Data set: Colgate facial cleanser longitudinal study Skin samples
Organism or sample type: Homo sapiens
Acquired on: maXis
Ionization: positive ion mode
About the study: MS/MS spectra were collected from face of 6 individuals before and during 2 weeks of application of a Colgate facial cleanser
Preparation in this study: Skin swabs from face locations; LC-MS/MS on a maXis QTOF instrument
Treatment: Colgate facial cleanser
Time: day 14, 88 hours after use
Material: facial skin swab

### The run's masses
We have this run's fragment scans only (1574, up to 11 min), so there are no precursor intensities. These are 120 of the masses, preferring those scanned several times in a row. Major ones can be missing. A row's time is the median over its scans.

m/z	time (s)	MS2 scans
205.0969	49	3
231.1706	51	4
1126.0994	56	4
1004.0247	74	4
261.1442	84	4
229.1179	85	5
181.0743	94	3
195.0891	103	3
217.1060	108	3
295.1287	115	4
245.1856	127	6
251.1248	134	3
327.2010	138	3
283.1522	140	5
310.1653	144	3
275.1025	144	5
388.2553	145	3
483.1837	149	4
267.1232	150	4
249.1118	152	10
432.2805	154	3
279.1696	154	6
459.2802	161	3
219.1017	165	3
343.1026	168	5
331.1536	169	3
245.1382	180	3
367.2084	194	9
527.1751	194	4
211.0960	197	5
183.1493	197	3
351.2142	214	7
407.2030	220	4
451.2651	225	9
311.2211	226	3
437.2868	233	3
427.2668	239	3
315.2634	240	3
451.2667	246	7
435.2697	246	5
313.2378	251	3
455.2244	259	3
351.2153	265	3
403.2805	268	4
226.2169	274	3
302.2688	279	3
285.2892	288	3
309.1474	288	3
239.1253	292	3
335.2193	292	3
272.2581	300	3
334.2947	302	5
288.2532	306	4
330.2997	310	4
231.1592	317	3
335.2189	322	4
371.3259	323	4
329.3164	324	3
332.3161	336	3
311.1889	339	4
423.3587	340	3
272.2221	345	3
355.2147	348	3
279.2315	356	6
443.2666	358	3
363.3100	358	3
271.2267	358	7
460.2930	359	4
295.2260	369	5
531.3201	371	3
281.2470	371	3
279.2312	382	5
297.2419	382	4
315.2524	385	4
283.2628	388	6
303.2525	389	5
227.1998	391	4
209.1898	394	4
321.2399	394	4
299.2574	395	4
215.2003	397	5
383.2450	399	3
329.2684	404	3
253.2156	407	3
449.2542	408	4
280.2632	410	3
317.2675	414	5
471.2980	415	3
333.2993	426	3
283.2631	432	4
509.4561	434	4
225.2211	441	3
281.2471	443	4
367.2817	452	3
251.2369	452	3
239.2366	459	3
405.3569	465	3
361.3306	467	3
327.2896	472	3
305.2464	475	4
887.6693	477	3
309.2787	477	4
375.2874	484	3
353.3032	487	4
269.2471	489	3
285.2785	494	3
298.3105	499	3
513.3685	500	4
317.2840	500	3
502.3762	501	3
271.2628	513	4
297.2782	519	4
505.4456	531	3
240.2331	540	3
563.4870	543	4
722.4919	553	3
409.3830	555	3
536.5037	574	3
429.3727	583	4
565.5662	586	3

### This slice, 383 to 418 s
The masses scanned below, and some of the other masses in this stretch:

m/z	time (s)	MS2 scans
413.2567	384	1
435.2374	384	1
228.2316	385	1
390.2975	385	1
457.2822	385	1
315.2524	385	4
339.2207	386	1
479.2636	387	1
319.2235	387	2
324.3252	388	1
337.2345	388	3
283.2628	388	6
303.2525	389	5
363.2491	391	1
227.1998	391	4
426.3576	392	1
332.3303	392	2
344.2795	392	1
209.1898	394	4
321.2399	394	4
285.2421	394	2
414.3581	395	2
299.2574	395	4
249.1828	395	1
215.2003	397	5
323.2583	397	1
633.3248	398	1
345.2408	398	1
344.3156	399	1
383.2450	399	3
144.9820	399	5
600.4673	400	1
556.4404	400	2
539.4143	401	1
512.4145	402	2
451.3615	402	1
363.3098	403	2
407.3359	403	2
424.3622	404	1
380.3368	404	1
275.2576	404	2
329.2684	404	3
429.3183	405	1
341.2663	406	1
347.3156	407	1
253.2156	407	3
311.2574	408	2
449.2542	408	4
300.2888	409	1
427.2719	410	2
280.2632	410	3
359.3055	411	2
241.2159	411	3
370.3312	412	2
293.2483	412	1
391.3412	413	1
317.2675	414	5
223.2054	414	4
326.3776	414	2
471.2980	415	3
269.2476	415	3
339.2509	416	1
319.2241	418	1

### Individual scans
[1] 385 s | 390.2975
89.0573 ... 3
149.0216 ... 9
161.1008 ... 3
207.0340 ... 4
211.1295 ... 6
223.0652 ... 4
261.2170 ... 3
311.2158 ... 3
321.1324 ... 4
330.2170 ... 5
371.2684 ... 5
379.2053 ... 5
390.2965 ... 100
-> Ion formula probably C24H40NO3+. This scan alone may not settle the call.

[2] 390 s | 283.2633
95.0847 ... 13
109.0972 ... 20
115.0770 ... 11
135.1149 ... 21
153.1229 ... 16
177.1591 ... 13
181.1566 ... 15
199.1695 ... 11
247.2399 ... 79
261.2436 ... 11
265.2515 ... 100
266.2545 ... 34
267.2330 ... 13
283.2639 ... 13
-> Composition C18H35O2+; not identified further. Estimated probability 1.00.
Peaks: 283.2639 = C18H35O2+ (precursor); 267.2330 = C17H31O2+; 265.2515 = C18H33O+; 247.2399 = C18H31+; 199.1695 = C12H23O2+; 95.0847 = C7H11+

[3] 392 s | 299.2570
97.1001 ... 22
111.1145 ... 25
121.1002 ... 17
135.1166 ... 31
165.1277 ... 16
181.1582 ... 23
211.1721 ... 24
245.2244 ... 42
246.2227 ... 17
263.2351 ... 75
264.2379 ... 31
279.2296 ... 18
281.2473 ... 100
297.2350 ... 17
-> Composition C18H35O3+; not identified further. Estimated probability 0.98.
Peaks: 281.2473 = C18H33O2+; 263.2351 = C18H31O+; 245.2244 = C18H29+; 181.1582 = C12H21O+; 135.1166 = C10H15+; 121.1002 = C9H13+; 97.1001 = C7H13+

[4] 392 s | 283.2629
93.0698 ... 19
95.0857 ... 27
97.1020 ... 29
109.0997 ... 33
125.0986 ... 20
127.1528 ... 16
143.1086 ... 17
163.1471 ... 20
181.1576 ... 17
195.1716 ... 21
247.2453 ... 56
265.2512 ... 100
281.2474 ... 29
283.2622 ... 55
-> Composition C18H35O2+; not identified further. Estimated probability 1.00.
Peaks: 283.2622 = C18H35O2+ (precursor); 265.2512 = C18H33O+; 181.1576 = C12H21O+; 109.0997 = C8H13+; 97.1020 = C7H13+; 95.0857 = C7H11+; 93.0698 = C7H9+

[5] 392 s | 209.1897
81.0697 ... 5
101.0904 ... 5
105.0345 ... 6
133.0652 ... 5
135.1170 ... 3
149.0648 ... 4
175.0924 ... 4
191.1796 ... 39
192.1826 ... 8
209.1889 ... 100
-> Ion C14H25O+, likely [M+H]+ of C14H24O; structure open. Estimated probability 0.91.
Peaks: 209.1889 = C14H25O+ (precursor); 191.1796 = C14H23+; 135.1170 = C10H15+; 81.0697 = C6H9+

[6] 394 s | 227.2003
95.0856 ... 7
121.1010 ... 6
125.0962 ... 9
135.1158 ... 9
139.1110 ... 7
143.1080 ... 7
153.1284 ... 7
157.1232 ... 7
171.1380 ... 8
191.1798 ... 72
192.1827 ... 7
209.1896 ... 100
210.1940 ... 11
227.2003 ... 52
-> Tentatively delta-Tetradecalactone, CCCCCCCCCC1CCCC(=O)O1 or a related isomer (C14H26O2, [M+H]+). Estimated probability 0.51.
Candidates for C14H26O2 [M+H]+, with the chance of each: delta-Tetradecalactone, CCCCCCCCCC1CCCC(=O)O1 0.36; gamma-Tetradecalactone, CCCCCCCCCCC1CCC(=O)O1 0.07; 8-heptyloxocan-2-one, CCCCCCCC1CCCCCC(=O)O1 0.04; something else 0.53
Peaks: 227.2003 = C14H27O2+ (precursor); 209.1896 = C14H25O+; 191.1798 = C14H23+; 171.1380 = C10H19O2+; 157.1232 = C9H17O2+; 153.1284 = C10H17O+; 139.1110 = C9H15O+; 125.0962 = C8H13O+; 121.1010 = C9H13+; 95.0856 = C7H11+

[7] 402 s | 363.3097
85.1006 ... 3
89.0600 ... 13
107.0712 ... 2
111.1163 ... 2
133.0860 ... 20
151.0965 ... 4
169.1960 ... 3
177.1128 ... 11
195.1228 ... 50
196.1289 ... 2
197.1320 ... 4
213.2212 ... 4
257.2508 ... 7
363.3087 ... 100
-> Level 3: C20H42O5 | [M+H]+ | 3,6,9,12-Tetraoxatetracosan-1-ol or isomer | CCCCCCCCCCCCOCCOCCOCCOCCO Chain isomers are possible.
Peaks: 363.3087 = C20H43O5+ (precursor); 213.2212 = C14H29O+; 195.1228 = C8H19O5+; 169.1960 = C12H25+; 151.0965 = C6H15O4+

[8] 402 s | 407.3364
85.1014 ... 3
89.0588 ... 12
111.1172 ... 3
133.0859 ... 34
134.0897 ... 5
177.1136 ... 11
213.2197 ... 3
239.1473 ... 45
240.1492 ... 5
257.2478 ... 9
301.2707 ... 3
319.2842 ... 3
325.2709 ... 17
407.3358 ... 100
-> Formula C22H46O6, ion [M+H]+. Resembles Laureth-5 (CCCCCCCCCCCCOCCOCCOCCOCCOCCO) but not peak for peak; possibly an isomer. Chain isomers are possible.
Peaks: 407.3358 = C22H47O6+ (precursor); 239.1473 = C10H23O6+; 111.1172 = C8H15+; 85.1014 = C6H13+

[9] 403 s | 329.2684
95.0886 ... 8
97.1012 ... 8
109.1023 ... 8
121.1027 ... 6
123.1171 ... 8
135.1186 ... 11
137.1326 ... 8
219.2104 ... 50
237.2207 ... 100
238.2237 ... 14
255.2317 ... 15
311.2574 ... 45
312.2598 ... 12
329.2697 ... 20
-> Composition C19H37O4+; not identified further. Estimated probability 1.00.
Peaks: 329.2697 = C19H37O4+ (precursor); 311.2574 = C19H35O3+; 255.2317 = C16H31O2+; 237.2207 = C16H29O+; 219.2104 = C16H27+; 137.1326 = C10H17+; 123.1171 = C9H15+; 109.1023 = C8H13+; 97.1012 = C7H13+

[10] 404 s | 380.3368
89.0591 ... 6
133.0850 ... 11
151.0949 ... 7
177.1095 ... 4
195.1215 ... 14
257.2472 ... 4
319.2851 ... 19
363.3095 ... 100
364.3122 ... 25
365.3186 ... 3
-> Elutes with scan 7, and the two masses fit one molecule, C20H42O5, as [M+H]+ there and [M+NH4]+ here. [M+NH4]+ of C20H42O5; probably 3,6,9,12-Tetraoxatetracosan-1-ol, CCCCCCCCCCCCOCCOCCOCCOCCO or a near isomer. Estimated probability 0.84.
Peaks: 363.3095 = C20H43O5+; 319.2851 = C18H39O4+; 195.1215 = C8H19O5+; 151.0949 = C6H15O4+

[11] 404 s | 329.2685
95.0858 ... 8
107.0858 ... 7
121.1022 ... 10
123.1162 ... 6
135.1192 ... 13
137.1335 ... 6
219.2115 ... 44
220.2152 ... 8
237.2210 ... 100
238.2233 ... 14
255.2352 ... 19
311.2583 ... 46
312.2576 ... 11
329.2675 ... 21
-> Composition C19H37O4+; not identified further. Estimated probability 1.00.
Peaks: 329.2675 = C19H37O4+ (precursor); 311.2583 = C19H35O3+; 237.2210 = C16H29O+; 219.2115 = C16H27+; 137.1335 = C10H17+; 123.1162 = C9H15+; 121.1022 = C9H13+; 107.0858 = C8H11+; 95.0858 = C7H11+

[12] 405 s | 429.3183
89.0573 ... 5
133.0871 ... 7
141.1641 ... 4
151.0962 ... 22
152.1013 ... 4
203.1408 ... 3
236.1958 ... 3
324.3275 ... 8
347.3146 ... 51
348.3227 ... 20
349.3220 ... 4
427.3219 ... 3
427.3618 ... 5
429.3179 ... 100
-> Elutes with scan 8, and together they fit one molecule, C22H46O6, as [M+H]+ there and [M+Na]+ here. Tentatively Laureth-5, CCCCCCCCCCCCOCCOCCOCCOCCOCCO or a related isomer (C22H46O6, [M+Na]+). Another ion of the same compound would help confirm this. Estimated probability 0.67.
Peaks: 429.3179 = C22H46NaO6+ (precursor); 347.3146 = C20H43O4+; 151.0962 = C6H15O4+; 141.1641 = C10H21+

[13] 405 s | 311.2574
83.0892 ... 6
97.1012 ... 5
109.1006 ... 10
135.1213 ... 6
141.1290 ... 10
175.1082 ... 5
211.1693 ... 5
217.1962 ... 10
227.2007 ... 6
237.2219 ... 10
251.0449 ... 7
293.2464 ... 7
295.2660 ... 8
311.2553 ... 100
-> Ion C19H35O3+, likely [M+H]+ of C19H34O3; structure open.

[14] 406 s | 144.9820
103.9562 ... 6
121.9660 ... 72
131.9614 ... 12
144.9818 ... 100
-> Reads as inorganic or metal-containing ion. Estimated probability 0.80.

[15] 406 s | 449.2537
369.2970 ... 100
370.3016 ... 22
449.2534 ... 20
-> [M+Na]+ of C20H42O7S; probably 2-[2-(2-tetradecoxyethoxy)ethoxy]ethyl hydrogen sulfate, CCCCCCCCCCCCCCOCCOCCOCCOS(=O)(=O)O or a near isomer. Estimated probability 0.79. Class: Organic sulfuric acids and derivatives.
Peaks: 369.2970 = C20H42NaO4+

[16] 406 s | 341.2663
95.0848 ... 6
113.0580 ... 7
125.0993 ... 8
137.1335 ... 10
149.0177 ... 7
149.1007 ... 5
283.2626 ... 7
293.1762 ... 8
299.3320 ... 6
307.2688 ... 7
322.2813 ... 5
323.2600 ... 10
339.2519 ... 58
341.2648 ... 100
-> Fragments with one fitting formula: 137.1335 C10H17+. Formula candidates: C20H37O4+, score 0.29. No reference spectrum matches.

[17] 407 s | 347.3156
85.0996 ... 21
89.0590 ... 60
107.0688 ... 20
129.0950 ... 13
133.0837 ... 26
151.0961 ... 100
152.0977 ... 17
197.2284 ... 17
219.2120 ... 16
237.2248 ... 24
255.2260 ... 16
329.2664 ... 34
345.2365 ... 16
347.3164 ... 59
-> Composition C20H43O4+; not identified further. May be an in-source fragment.

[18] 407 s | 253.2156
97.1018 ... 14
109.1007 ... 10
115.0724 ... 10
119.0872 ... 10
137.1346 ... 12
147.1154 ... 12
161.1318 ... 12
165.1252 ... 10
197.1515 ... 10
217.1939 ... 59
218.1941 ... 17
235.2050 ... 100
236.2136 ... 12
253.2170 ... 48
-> Composition C16H29O2+; not identified further. Estimated probability 0.99.
Peaks: 253.2170 = C16H29O2+ (precursor); 235.2050 = C16H27O+; 217.1939 = C16H25+; 109.1007 = C8H13+; 97.1018 = C7H13+

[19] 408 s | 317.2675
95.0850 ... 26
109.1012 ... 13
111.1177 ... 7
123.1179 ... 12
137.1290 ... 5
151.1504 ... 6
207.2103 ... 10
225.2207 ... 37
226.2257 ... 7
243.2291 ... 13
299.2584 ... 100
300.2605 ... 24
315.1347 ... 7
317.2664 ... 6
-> Probably MG 15:0, C18H36O4, as [M+H]+. Estimated probability 0.79.
Peaks: 317.2664 = C18H37O4+ (precursor); 299.2584 = C18H35O3+; 225.2207 = C15H29O+; 207.2103 = C15H27+; 123.1179 = C9H15+; 111.1177 = C8H15+; 109.1012 = C8H13+; 95.0850 = C7H11+

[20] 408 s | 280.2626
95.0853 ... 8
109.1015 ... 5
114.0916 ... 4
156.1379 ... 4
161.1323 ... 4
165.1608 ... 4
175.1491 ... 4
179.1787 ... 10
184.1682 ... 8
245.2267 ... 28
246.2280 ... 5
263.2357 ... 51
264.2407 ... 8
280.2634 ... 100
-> A weak lead: FA 18:2 amide, C18H33NO, [M+H]+. Estimated probability 0.63.
Peaks: 280.2634 = C18H34NO+ (precursor); 263.2357 = C18H31O+; 245.2267 = C18H29+; 184.1682 = C11H22NO+; 179.1787 = C13H23+; 156.1379 = C9H18NO+; 114.0916 = C6H12NO+; 109.1015 = C8H13+; 95.0853 = C7H11+

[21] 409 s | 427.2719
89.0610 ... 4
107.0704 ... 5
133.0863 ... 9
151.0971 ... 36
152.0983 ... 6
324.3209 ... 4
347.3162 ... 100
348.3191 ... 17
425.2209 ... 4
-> Elutes with scan 15, and the two masses fit one molecule, C20H42O7S, as [M+Na]+ there and [M+H]+ here. Tentatively 2-[2-(2-tetradecoxyethoxy)ethoxy]ethyl hydrogen sulfate, CCCCCCCCCCCCCCOCCOCCOCCOS(=O)(=O)O or a related isomer (C20H42O7S, [M+H]+). Estimated probability 0.62.
Peaks: 347.3162 = C20H43O4+; 151.0971 = C6H15O4+; 133.0863 = C6H13O3+; 107.0704 = C4H11O3+

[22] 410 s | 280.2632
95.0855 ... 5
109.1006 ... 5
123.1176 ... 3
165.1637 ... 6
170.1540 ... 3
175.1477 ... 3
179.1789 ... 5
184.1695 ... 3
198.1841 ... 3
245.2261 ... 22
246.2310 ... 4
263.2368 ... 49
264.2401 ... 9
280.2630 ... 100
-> Composition C18H34NO+; not identified further. Estimated probability 1.00.
Peaks: 280.2630 = C18H34NO+ (precursor); 263.2368 = C18H31O+; 245.2261 = C18H29+; 198.1841 = C12H24NO+; 184.1695 = C11H22NO+; 179.1789 = C13H23+; 170.1540 = C10H20NO+; 165.1637 = C12H21+; 123.1176 = C9H15+; 109.1006 = C8H13+; 95.0855 = C7H11+

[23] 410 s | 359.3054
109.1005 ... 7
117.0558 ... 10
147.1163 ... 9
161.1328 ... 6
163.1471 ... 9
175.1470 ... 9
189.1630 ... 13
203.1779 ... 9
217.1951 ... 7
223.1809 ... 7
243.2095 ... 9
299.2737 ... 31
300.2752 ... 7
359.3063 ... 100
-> Ion C23H39N2O+, likely [M+H]+ of C23H38N2O; structure open. Estimated probability 0.81.
Peaks: 359.3063 = C23H39N2O+ (precursor); 299.2737 = C22H35+; 243.2095 = C18H27+; 223.1809 = C13H23N2O+; 217.1951 = C16H25+; 203.1779 = C15H23+; 189.1630 = C14H21+; 175.1470 = C13H19+; 163.1471 = C12H19+; 161.1328 = C12H17+; 147.1163 = C11H15+; 109.1005 = C8H13+

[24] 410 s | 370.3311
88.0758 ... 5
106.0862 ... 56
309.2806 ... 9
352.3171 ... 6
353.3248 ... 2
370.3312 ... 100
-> Probably FA 18:1 amide of diethanolamine, C22H43NO3, as [M+H]+. Estimated probability 0.72.
Peaks: 370.3312 = C22H44NO3+ (precursor); 309.2806 = C20H37O2+; 106.0862 = C4H12NO2+; 88.0758 = C4H10NO+

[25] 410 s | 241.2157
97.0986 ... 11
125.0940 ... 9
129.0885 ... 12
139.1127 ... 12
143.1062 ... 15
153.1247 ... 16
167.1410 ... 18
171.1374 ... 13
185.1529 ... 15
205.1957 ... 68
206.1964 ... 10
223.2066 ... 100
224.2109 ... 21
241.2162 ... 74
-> Ion C15H29O2+, likely [M+H]+ of C15H28O2; structure open. Estimated probability 0.93.
Peaks: 241.2162 = C15H29O2+ (precursor); 223.2066 = C15H27O+; 205.1957 = C15H25+; 185.1529 = C11H21O2+; 171.1374 = C10H19O2+; 143.1062 = C8H15O2+; 139.1127 = C9H15O+

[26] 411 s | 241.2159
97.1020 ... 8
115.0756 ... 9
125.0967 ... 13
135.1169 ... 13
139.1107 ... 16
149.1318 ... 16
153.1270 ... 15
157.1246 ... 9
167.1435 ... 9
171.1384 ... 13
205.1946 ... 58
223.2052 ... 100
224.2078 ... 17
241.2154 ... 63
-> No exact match. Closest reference: delta-Tridecalactone, CCCCCCCCC1CCCC(=O)O1 ([M+H]+ 213.1849), shifted by +28.0313 (+C2H4). (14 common, 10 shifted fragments) Formula C15H28O2, [M+H]+. The scaffold is a hypothesis.
Peaks: 241.2154 = C15H29O2+ (precursor); 223.2052 = C15H27O+; 205.1946 = C15H25+; 171.1384 = C10H19O2+; 167.1435 = C11H19O+; 153.1270 = C10H17O+; 139.1107 = C9H15O+; 125.0967 = C8H13O+; 115.0756 = C6H11O2+; 97.1020 = C7H13+

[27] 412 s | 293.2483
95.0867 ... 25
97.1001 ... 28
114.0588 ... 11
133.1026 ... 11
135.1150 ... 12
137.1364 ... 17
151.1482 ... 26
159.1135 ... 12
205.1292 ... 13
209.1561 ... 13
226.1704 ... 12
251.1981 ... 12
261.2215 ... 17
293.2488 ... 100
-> Ion formula probably C19H33O2+.

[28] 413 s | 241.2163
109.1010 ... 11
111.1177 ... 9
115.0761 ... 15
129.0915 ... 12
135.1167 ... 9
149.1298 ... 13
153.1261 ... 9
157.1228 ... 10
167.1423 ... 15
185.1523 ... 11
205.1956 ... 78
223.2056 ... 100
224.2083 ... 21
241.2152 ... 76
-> Ion C15H29O2+, likely [M+H]+ of C15H28O2; structure open. Estimated probability 0.94.
Peaks: 241.2152 = C15H29O2+ (precursor); 223.2056 = C15H27O+; 205.1956 = C15H25+; 185.1523 = C11H21O2+; 167.1423 = C11H19O+; 157.1228 = C9H17O2+; 153.1261 = C10H17O+; 129.0915 = C7H13O2+; 115.0761 = C6H11O2+; 111.1177 = C8H15+; 109.1010 = C8H13+

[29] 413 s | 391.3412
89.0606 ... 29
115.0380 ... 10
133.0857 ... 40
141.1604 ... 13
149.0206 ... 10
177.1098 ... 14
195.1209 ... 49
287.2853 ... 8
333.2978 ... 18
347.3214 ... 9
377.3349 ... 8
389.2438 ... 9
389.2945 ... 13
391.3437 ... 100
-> Ion C22H47O5+, likely [M+H]+ of C22H46O5; structure open. Estimated probability 0.75.
Candidates for C22H46O5 [M+H]+, with the chance of each: 2-[2-[2-(2-tetradecoxyethoxy)ethoxy]ethoxy]ethanol, CCCCCCCCCCCCCCOCCOCCOCCOCCO 0.38; 2-[2-[2-(2-tetradecan-6-yloxyethoxy)ethoxy]ethoxy]ethanol, CCCCCCCCC(CCCCC)OCCOCCOCCOCCO 0.04; something else 0.58
Peaks: 391.3437 = C22H47O5+ (precursor); 333.2978 = C19H41O4+; 195.1209 = C8H19O5+; 115.0380 = C5H7O3+

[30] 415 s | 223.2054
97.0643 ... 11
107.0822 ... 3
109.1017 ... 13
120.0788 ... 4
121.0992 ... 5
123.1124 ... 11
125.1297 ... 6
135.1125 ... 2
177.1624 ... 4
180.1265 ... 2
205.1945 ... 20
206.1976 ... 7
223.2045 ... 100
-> Appears at about the same time as scan 25, and the two masses fit one molecule, C15H28O2, as [M+H]+ there and [M+H-H2O]+ here. That would make the ion C15H27O+.
Candidates for C15H26O [M+H]+, with the chance of each: Bisabolol, CC(C)=CCCC(C)(O)C1CC=C(C)CC1 0.31; nerolidol, C=CC(C)(O)CCC=C(C)CCC=C(C)C 0.05; something else 0.64
Peaks: 223.2045 = C15H27O+ (precursor); 205.1945 = C15H25+; 177.1624 = C13H21+; 109.1017 = C8H13+; 97.0643 = C6H9O+

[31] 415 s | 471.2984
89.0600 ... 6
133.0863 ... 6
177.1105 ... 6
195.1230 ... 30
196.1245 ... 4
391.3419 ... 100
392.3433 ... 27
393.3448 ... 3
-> [M+H]+ of C22H46O8S; probably CCCCCCCCCCCCCCOCCOCCOCCOCCOS(=O)(=O)O or a near isomer. Estimated probability 0.71.
Peaks: 391.3419 = C22H47O5+; 195.1230 = C8H19O5+; 177.1105 = C8H17O4+; 133.0863 = C6H13O3+; 89.0600 = C4H9O2+

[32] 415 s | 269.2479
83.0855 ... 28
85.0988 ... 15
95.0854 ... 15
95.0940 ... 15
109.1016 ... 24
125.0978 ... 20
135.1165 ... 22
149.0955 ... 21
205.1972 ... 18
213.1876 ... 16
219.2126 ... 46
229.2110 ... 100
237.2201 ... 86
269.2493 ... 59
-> Composition C17H33O2+; not identified further. This scan alone may not settle the call.

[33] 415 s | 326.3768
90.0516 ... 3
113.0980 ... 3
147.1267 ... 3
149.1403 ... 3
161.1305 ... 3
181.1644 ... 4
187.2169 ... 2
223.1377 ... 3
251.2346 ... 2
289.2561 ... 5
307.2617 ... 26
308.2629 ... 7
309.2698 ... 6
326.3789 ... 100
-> Composition C22H48N+; not identified further. This scan alone may not settle the call.

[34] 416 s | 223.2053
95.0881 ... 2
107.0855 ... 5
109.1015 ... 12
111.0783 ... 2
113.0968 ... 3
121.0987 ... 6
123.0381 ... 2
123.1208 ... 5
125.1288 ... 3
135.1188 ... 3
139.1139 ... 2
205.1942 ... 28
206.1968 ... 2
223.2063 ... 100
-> Comes out with scan 25, and the two masses fit one molecule, C15H28O2, as [M+H]+ there and [M+H-H2O]+ here. That would make the ion C15H27O+.
Peaks: 223.2063 = C15H27O+ (precursor); 205.1942 = C15H25+; 113.0968 = C7H13O+; 109.1015 = C8H13+; 107.0855 = C8H11+

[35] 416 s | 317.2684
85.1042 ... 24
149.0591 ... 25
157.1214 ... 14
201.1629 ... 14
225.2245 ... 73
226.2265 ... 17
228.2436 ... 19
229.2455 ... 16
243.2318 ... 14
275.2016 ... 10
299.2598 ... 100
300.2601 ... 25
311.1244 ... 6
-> Composition C18H37O4+; not identified further. This scan alone may not settle the call.

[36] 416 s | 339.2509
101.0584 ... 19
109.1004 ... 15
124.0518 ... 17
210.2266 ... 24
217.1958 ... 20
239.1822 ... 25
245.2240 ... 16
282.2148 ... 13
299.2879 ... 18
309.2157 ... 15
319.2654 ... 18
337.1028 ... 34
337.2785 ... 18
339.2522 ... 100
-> Comes out with scan 19, and together they fit one molecule, C18H36O4, as [M+H]+ there and [M+Na]+ here. From this scan alone: Ion formula probably C20H35O4+. This scan alone may not settle the call.

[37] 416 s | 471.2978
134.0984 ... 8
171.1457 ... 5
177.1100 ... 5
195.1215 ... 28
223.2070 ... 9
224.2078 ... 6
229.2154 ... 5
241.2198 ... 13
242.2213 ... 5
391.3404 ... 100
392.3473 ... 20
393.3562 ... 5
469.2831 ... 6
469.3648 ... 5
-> Tentatively CCCCCCCCCCCCCCOCCOCCOCCOCCOS(=O)(=O)O or a related isomer (C22H46O8S, [M+H]+). This scan alone may not settle the call. Estimated probability 0.66.
Peaks: 391.3404 = C22H47O5+; 229.2154 = C14H29O2+; 223.2070 = C15H27O+

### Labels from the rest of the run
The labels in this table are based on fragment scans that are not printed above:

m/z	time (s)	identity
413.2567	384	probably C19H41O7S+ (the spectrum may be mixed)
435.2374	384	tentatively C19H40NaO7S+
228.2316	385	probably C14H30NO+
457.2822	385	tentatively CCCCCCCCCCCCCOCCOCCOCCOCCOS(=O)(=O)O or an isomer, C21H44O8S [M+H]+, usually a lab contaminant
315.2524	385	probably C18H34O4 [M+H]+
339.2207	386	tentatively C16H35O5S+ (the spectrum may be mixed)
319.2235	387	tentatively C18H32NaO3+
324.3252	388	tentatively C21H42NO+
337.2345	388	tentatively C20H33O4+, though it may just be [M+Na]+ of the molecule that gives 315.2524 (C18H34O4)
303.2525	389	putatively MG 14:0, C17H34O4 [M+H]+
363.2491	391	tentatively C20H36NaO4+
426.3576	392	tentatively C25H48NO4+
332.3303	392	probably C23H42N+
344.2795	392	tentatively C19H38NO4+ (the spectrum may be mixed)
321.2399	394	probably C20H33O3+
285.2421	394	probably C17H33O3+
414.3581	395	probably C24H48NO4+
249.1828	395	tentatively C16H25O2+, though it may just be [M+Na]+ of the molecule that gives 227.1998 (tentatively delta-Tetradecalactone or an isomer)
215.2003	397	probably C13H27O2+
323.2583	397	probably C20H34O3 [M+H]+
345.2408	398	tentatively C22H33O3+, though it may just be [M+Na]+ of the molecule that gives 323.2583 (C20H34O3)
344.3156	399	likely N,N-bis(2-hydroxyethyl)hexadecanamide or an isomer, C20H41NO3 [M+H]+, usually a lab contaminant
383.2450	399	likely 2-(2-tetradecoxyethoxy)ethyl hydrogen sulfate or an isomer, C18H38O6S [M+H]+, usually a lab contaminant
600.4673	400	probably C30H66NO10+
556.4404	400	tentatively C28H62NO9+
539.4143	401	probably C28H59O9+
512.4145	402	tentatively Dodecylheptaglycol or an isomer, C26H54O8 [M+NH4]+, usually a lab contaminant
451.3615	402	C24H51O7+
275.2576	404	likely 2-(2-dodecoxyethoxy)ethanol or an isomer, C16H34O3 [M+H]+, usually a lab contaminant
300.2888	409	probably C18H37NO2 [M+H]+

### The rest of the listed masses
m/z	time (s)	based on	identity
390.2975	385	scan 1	tentatively C24H40NO3+
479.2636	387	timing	probably [M+Na]+ of the molecule that gives 457.2822 (tentatively CCCCCCCCCCCCCOCCOCCOCCOCCOS(=O)(=O)O or an isomer), usually a lab contaminant
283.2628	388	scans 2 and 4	C18H35O2+
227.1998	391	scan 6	tentatively delta-Tetradecalactone or an isomer, C14H26O2 [M+H]+
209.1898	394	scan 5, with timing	probably [M+H-H2O]+ of the molecule that gives 227.1998 (tentatively delta-Tetradecalactone or an isomer)
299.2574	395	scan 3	C18H35O3+
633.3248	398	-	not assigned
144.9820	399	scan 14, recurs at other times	probably an inorganic or metal-containing ion (perhaps background, or a peak's tail)
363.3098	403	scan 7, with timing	probably [M+H]+ of the molecule that gives 380.3368 (likely 3,6,9,12-Tetraoxatetracosan-1-ol or an isomer), usually a lab contaminant
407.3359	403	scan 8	tentatively Laureth-5 or an isomer, C22H46O6 [M+H]+, usually a lab contaminant
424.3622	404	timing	probably [M+NH4]+ of the molecule that gives 407.3359 (tentatively Laureth-5 or an isomer), usually a lab contaminant
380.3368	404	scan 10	likely 3,6,9,12-Tetraoxatetracosan-1-ol or an isomer, C20H42O5 [M+NH4]+, usually a lab contaminant
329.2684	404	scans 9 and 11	C19H37O4+
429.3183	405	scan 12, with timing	probably [M+Na]+ of the molecule that gives 407.3359 (tentatively Laureth-5 or an isomer), usually a lab contaminant
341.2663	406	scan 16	not assigned
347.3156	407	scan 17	probably C20H43O4+
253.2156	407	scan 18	C16H29O2+
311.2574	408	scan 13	probably C19H34O3 [M+H]+
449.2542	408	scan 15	likely 2-[2-(2-tetradecoxyethoxy)ethoxy]ethyl hydrogen sulfate or an isomer, C20H42O7S [M+Na]+, usually a lab contaminant
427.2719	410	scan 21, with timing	probably [M+H]+ of the molecule that gives 449.2542 (C20H42O7S), usually a lab contaminant
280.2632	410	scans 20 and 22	tentatively FA 18:2 amide, C18H33NO [M+H]+
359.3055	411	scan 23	probably C23H38N2O [M+H]+
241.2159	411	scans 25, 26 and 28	probably C15H28O2 [M+H]+
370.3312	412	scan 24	likely FA 18:1 amide of diethanolamine, C22H43NO3 [M+H]+, usually a lab contaminant
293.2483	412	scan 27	tentatively C19H33O2+
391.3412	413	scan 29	probably C22H46O5 [M+H]+
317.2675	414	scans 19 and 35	likely MG 15:0, C18H36O4 [M+H]+
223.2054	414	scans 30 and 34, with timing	probably [M+H-H2O]+ of the molecule that gives 241.2159 (C15H28O2)
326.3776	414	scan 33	probably C22H48N+
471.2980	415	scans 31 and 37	likely CCCCCCCCCCCCCCOCCOCCOCCOCCOS(=O)(=O)O or an isomer, C22H46O8S [M+H]+, usually a lab contaminant
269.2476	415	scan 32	probably C17H33O2+
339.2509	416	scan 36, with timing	tentatively C20H35O4+, though it may just be [M+Na]+ of the molecule that gives 317.2675 (likely MG 15:0)
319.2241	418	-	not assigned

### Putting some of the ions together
- At 385 s, 2 masses probably come from one molecule, tentatively CCCCCCCCCCCCCOCCOCCOCCOCCOS(=O)(=O)O or an isomer (C21H44O8S), usually a lab contaminant: 457.2822 [M+H]+ and 479.2636 [M+Na]+.
- At 391 s, 2 masses probably come from one molecule, tentatively delta-Tetradecalactone or an isomer (C14H26O2): 227.1998 [M+H]+ and 209.1898 [M+H-H2O]+.
- At 403 s, 3 masses probably come from one molecule, tentatively Laureth-5 or an isomer (C22H46O6), usually a lab contaminant: 407.3359 [M+H]+, 429.3183 [M+Na]+ and 424.3622 [M+NH4]+.
- At 404 s, 2 masses probably come from one molecule, likely 3,6,9,12-Tetraoxatetracosan-1-ol or an isomer (C20H42O5), usually a lab contaminant: 380.3368 [M+NH4]+ and 363.3098 [M+H]+.
- At 408 s, 2 masses probably come from one molecule, likely 2-[2-(2-tetradecoxyethoxy)ethoxy]ethyl hydrogen sulfate or an isomer (C20H42O7S), usually a lab contaminant: 449.2542 [M+Na]+ and 427.2719 [M+H]+.
- At 411 s, 2 masses probably come from one molecule, C15H28O2: 241.2159 [M+H]+ and 223.2054 [M+H-H2O]+.